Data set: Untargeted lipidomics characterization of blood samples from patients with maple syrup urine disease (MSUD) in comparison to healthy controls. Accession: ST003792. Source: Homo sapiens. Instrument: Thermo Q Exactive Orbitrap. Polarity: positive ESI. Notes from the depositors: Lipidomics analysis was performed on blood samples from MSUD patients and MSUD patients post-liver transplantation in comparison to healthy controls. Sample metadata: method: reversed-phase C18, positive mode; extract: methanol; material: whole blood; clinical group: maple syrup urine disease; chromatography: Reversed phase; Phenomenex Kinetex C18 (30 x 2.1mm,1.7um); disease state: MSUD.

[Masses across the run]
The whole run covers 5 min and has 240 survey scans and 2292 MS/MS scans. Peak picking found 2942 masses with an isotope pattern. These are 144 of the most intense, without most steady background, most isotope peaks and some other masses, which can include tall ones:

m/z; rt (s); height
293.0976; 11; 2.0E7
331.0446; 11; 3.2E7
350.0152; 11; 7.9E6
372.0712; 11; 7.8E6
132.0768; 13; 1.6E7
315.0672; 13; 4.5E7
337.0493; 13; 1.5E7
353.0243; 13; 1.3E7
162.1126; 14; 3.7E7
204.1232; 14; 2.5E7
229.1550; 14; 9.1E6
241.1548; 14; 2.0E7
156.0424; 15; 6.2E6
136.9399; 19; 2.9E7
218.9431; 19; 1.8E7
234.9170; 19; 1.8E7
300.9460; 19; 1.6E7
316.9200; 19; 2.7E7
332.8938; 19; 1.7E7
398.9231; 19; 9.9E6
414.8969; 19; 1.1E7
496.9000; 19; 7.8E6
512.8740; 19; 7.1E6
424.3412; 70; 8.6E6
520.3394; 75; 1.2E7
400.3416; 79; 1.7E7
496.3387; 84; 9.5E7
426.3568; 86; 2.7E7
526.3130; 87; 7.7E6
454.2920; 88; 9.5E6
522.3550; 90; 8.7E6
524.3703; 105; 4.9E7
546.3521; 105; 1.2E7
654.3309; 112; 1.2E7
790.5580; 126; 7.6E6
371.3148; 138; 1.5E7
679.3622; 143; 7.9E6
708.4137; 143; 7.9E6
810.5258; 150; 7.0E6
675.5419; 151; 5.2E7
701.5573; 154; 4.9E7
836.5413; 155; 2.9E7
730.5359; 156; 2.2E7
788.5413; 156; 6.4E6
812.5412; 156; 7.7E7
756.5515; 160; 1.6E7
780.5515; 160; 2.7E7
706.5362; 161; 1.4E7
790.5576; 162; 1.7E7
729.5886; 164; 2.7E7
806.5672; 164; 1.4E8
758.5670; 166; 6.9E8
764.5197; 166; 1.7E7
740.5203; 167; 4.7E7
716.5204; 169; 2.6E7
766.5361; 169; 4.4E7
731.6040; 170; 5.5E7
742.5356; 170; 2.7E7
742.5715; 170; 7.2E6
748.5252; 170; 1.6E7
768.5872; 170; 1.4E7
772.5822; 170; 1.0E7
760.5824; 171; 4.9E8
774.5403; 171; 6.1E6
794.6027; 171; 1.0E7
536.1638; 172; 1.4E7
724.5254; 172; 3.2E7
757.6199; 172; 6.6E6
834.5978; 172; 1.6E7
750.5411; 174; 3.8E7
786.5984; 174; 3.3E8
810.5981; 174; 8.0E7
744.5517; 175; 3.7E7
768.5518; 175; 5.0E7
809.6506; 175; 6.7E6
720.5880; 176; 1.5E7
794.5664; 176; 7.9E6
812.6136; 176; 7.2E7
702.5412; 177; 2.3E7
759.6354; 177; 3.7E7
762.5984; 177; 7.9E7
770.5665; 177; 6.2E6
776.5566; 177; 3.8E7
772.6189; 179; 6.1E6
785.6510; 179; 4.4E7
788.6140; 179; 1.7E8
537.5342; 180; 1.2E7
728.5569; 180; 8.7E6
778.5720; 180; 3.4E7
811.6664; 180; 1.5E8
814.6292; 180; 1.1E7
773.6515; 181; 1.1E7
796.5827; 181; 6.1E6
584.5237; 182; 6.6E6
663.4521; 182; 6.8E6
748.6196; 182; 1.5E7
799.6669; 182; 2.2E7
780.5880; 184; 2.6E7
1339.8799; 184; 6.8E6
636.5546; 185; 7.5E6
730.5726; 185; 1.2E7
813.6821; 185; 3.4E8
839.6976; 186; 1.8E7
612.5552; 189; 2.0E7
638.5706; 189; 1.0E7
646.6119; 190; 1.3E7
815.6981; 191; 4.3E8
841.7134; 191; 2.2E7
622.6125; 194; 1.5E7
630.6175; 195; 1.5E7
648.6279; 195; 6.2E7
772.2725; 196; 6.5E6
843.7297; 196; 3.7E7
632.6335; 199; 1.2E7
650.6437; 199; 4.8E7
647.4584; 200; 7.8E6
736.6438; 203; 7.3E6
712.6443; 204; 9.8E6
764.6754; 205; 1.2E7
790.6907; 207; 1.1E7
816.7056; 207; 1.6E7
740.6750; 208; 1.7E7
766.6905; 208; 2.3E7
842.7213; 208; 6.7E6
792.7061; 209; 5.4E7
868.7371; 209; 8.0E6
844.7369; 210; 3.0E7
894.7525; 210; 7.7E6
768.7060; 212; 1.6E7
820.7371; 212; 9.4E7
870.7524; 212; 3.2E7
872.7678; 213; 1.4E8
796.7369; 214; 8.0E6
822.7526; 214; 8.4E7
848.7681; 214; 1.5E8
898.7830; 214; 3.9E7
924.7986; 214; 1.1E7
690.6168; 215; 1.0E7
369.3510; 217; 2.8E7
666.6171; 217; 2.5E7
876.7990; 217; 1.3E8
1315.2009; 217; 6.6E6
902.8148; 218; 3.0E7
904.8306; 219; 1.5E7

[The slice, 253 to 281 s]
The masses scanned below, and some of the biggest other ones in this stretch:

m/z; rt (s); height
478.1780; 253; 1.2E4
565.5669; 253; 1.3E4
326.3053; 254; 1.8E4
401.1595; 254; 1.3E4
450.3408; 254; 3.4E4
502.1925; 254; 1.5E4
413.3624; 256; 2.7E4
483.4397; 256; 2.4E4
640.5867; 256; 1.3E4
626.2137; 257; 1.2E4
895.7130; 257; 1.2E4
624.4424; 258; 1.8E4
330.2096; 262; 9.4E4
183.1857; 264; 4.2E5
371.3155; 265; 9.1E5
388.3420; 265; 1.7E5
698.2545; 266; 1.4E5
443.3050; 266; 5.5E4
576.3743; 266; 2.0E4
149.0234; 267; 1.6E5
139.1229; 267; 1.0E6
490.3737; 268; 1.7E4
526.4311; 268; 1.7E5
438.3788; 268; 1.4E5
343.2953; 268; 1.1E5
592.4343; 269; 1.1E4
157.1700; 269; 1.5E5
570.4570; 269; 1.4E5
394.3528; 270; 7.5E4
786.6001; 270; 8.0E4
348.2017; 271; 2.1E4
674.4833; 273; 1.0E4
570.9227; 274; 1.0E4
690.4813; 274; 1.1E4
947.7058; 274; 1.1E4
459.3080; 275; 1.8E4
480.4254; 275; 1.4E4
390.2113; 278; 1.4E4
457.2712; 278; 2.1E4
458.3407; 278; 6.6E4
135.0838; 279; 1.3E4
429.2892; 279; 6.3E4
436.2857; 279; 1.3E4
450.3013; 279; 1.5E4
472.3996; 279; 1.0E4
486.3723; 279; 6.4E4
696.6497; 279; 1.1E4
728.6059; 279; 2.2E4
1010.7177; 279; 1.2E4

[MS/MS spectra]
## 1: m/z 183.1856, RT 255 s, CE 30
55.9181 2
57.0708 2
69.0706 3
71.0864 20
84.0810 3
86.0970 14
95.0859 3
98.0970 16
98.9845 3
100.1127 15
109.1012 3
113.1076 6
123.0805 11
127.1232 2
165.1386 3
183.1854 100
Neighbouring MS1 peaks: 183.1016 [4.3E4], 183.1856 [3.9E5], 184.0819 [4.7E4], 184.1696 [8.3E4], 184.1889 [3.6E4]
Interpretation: The ion is C11H23N2+. Confidence 0.95.
Ranked candidates for C11H22N2 [M+H]+: N,N'-dipentylmethanediimine, CCCCCN=C=NCCCCC 0.10; other 0.90
Fragment ions: 57.0708 = C4H9+; 69.0706 = C5H9+; 71.0864 = C5H11+; 84.0810 = C5H10N+; 86.0970 = C5H12N+; 95.0859 = C7H11+; 98.0970 = C6H12N+; 100.1127 = C6H14N+; 109.1012 = C8H13+; 113.1076 = C6H13N2+; 127.1232 = C7H15N2+; 183.1854 = C11H23N2+ (precursor)

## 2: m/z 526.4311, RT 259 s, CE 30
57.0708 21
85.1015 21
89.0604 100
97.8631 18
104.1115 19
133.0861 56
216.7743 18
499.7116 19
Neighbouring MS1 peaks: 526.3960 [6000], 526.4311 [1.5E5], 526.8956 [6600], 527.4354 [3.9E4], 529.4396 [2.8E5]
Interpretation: Likely formula C27H56O8 ([M+NH4]+, ion C27H60NO8+). Confidence 0.92.
Ranked candidates for C27H56O8 [M+NH4]+: CCCCCCCCCCCCCOCCOCCOCCOCCOCCOCCOCCO 0.60; CC(C)CCCCCCCCCCOCCOCCOCCOCCOCCOCCOCCO 0.04; other 0.36
Fragment ions: 57.0708 = C4H9+; 85.1015 = C6H13+

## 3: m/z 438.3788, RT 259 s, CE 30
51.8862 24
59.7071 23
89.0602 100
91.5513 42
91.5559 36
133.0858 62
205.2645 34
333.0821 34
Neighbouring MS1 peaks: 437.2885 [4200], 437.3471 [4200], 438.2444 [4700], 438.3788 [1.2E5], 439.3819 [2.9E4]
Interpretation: The ion is C23H52NO6+. This scan alone may not settle the call. Much of the strong signal is not assigned to this ion.

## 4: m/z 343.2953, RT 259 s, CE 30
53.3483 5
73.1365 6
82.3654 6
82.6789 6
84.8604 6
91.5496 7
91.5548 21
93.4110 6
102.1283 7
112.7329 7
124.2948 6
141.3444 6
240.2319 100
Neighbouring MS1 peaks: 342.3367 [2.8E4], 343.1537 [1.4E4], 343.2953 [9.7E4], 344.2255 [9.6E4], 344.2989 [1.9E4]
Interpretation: The ion is C19H39N2O3+. This scan alone may not settle the call.

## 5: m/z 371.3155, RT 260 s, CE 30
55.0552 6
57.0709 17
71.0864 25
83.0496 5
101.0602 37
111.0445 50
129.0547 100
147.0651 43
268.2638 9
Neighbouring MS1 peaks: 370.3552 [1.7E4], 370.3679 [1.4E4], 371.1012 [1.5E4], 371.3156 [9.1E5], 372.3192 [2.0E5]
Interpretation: [M+H]+ of Di(2-ethylhexyl) adipate (C22H42O4); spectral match. C(CC)CC(CC)COC(=O)CCCCC(=O)OCC(CC)CCCC.
Fragment ions: 55.0552 = C4H7+; 57.0709 = C4H9+ (piece *CCCC); 71.0864 = C5H11+; 83.0496 = C5H7O+; 101.0602 = C5H9O2+; 111.0445 = C6H7O2+; 129.0547 = C6H9O3+; 147.0651 = C6H11O4+

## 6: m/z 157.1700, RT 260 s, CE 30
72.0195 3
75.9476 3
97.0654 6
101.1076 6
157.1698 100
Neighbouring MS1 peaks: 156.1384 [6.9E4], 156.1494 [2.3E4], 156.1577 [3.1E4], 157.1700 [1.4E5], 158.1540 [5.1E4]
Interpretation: Ion formula probably C9H21N2+. This scan alone may not settle the call.

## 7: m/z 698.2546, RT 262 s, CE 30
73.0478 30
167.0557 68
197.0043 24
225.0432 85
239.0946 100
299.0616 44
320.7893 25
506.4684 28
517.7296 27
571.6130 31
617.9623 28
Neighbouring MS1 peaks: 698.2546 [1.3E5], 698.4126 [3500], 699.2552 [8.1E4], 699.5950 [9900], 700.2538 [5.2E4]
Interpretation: Likely siloxane background ion. Confidence 0.95.

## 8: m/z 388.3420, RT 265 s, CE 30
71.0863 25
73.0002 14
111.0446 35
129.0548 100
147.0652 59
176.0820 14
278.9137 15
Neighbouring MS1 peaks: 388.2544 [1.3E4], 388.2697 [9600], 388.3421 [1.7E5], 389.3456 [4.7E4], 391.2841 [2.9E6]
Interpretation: Best structure, with high confidence: Di(2-ethylhexyl) adipate, CCCCC(CC)COC(=O)CCCCC(=O)OCC(CC)CCCC (C22H42O4, [M+NH4]+). Confidence 0.90.
Ranked candidates for C22H42O4 [M+NH4]+: Di(2-ethylhexyl) adipate, CCCCC(CC)COC(=O)CCCCC(=O)OCC(CC)CCCC 0.90; other 0.10
Fragment ions: 71.0863 = C5H11+; 111.0446 = C6H7O2+; 129.0548 = C6H9O3+; 147.0652 = C6H11O4+

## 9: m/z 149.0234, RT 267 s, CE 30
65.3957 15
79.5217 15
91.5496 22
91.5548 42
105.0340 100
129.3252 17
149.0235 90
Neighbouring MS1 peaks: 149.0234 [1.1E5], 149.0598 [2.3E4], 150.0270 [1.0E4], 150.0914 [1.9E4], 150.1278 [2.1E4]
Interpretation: The ion is C8H5O3+. This scan alone may not settle the call.

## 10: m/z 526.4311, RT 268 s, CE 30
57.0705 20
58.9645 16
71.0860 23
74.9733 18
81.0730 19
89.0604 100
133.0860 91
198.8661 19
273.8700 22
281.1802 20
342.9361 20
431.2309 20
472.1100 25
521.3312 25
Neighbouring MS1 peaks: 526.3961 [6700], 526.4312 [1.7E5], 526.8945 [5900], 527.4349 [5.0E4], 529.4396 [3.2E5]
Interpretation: [M+NH4]+ of C27H56O8; a weak lead is CCCCCCCCCCCCCOCCOCCOCCOCCOCCOCCOCCO or something close to it. This scan alone may not settle the call. Confidence 0.65.
Fragment ions: 57.0705 = C4H9+; 71.0860 = C5H11+

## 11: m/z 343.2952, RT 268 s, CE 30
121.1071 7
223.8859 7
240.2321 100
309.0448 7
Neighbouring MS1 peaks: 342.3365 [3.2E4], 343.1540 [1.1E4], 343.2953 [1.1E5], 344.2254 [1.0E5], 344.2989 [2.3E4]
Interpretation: The ion is C19H39N2O3+. This scan alone may not settle the call.

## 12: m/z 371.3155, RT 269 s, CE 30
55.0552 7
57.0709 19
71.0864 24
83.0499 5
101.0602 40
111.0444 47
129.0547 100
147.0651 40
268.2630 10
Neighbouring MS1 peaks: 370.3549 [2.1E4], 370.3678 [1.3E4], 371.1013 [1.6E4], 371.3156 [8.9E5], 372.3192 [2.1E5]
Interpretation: Neutral formula C22H42O4 ([M+H]+); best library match Di(2-ethylhexyl) adipate, SMILES CCCCC(CC)COC(=O)CCCCC(=O)OCC(CC)CCCC.
Fragment ions: 55.0552 = C4H7+; 57.0709 = C4H9+ (piece *CCCC); 71.0864 = C5H11+; 83.0499 = C5H7O+; 101.0602 = C5H9O2+; 111.0444 = C6H7O2+; 129.0547 = C6H9O3+; 147.0651 = C6H11O4+

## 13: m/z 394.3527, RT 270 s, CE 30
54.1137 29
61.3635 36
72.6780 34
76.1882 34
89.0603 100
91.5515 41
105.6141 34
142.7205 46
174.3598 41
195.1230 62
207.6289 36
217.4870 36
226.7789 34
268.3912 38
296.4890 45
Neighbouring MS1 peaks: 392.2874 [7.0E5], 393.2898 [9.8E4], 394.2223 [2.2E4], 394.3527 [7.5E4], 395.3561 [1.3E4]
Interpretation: Ion formula probably C21H48NO5+. Much of the strong signal is not assigned to this ion.

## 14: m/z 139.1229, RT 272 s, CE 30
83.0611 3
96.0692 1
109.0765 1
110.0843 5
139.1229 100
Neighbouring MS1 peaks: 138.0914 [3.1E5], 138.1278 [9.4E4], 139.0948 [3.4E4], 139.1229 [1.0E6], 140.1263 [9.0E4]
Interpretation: Likely formula C8H14N2 ([M+H]+, ion C8H15N2+). Confidence 0.81.
Fragment ions: 83.0611 = C4H7N2+; 109.0765 = C6H9N2+; 139.1229 = C8H15N2+ (precursor)

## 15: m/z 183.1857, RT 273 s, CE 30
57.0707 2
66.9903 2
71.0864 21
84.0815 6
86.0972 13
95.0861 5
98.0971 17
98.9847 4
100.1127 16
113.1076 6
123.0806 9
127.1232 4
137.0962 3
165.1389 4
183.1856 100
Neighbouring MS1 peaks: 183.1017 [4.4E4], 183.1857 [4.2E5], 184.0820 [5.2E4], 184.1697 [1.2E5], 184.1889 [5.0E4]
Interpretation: The ion is C11H23N2+. Confidence 0.95.
Ranked candidates for C11H22N2 [M+H]+: N,N'-dipentylmethanediimine, CCCCCN=C=NCCCCC 0.10; other 0.90
Fragment ions: 57.0707 = C4H9+; 71.0864 = C5H11+; 84.0815 = C5H10N+; 86.0972 = C5H12N+; 95.0861 = C7H11+; 98.0971 = C6H12N+; 100.1127 = C6H14N+; 113.1076 = C6H13N2+; 127.1232 = C7H15N2+; 183.1856 = C11H23N2+ (precursor)

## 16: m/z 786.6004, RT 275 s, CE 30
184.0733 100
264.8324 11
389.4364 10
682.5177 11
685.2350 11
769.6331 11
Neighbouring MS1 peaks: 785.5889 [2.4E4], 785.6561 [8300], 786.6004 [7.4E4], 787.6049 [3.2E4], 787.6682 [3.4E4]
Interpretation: phosphatidylcholine; PC 36:2; C44H84NO8P; [M+H]+.
Fragment ions: 184.0733 = C5H15NO4P+; 682.5177 = C39H73NO6P+

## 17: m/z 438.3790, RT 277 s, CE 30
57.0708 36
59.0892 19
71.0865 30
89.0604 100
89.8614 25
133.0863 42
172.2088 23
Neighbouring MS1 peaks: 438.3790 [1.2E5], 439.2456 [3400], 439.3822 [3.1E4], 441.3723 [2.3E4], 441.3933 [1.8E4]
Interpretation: Likely formula C23H48O6 ([M+NH4]+, ion C23H52NO6+). Confidence 0.93. Likely class: Organooxygen compounds.
Ranked candidates for C23H48O6 [M+NH4]+: 2-[2-[2-[2-(2-tridecoxyethoxy)ethoxy]ethoxy]ethoxy]ethanol, CCCCCCCCCCCCCOCCOCCOCCOCCOCCO 0.28; other 0.72
Fragment ions: 57.0708 = C4H9+; 71.0865 = C5H11+

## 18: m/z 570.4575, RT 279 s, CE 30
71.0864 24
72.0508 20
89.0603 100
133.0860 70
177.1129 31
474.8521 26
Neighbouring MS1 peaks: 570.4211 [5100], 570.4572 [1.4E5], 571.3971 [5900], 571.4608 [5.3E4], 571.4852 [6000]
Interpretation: Likely formula C29H60O9 ([M+NH4]+, ion C29H64NO9+). Confidence 0.91.
Ranked candidates for C29H60O9 [M+NH4]+: CCCCCCCCCCCC(C)OCCOCCOCCOCCOCCOCCOCCOCCO 0.26; CCCCCCCCCCCCCOCCOCCOCCOCCOCCOCCOCCOCCO 0.14; CCCCCCCCCCC(CC)OCCOCCOCCOCCOCCOCCOCCOCCO (in silico) 0.04; CCCCCCC(CCCCCC)OCCOCCOCCOCCOCCOCCOCCOCCO (in silico) 0.03; other 0.53
Fragment ions: 71.0864 = C5H11+; 89.0603 = C4H9O2+; 133.0860 = C6H13O3+; 177.1129 = C8H17O4+

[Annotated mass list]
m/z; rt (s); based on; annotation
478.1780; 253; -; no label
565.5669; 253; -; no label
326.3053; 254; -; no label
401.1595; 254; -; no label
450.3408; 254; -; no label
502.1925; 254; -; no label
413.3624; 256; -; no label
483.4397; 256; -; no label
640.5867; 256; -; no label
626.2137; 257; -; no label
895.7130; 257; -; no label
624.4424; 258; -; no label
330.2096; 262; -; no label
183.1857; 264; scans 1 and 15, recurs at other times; C11H23N2+ (perhaps background, or a peak's tail)
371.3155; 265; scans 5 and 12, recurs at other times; putatively Di(2-ethylhexyl) adipate, C22H42O4 [M+H]+, usually a lab contaminant (perhaps background, or a peak's tail)
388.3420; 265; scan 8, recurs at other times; Di(2-ethylhexyl) adipate, C22H42O4 [M+NH4]+, usually a lab contaminant (perhaps background, or a peak's tail)
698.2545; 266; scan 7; probably a siloxane background ion
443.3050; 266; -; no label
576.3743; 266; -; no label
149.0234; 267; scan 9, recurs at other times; probably C8H5O3+ (perhaps background, or a peak's tail)
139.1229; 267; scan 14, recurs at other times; probably C8H14N2 [M+H]+ (perhaps background, or a peak's tail)
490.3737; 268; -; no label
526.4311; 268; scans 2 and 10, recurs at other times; tentatively CCCCCCCCCCCCCOCCOCCOCCOCCOCCOCCOCCO or an isomer, C27H56O8 [M+NH4]+, usually a lab contaminant (perhaps background, or a peak's tail)
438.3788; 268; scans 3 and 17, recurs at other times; probably C23H48O6 [M+NH4]+ (perhaps background, or a peak's tail)
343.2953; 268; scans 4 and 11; probably C19H39N2O3+
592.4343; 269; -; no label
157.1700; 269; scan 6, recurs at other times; tentatively C9H21N2+ (perhaps background, or a peak's tail)
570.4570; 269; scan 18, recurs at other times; probably C29H60O9 [M+NH4]+ (perhaps background, or a peak's tail)
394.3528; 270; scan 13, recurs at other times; tentatively C21H48NO5+ (the spectrum may be mixed) (perhaps background, or a peak's tail)
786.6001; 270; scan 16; PC 36:2, C44H84NO8P [M+H]+
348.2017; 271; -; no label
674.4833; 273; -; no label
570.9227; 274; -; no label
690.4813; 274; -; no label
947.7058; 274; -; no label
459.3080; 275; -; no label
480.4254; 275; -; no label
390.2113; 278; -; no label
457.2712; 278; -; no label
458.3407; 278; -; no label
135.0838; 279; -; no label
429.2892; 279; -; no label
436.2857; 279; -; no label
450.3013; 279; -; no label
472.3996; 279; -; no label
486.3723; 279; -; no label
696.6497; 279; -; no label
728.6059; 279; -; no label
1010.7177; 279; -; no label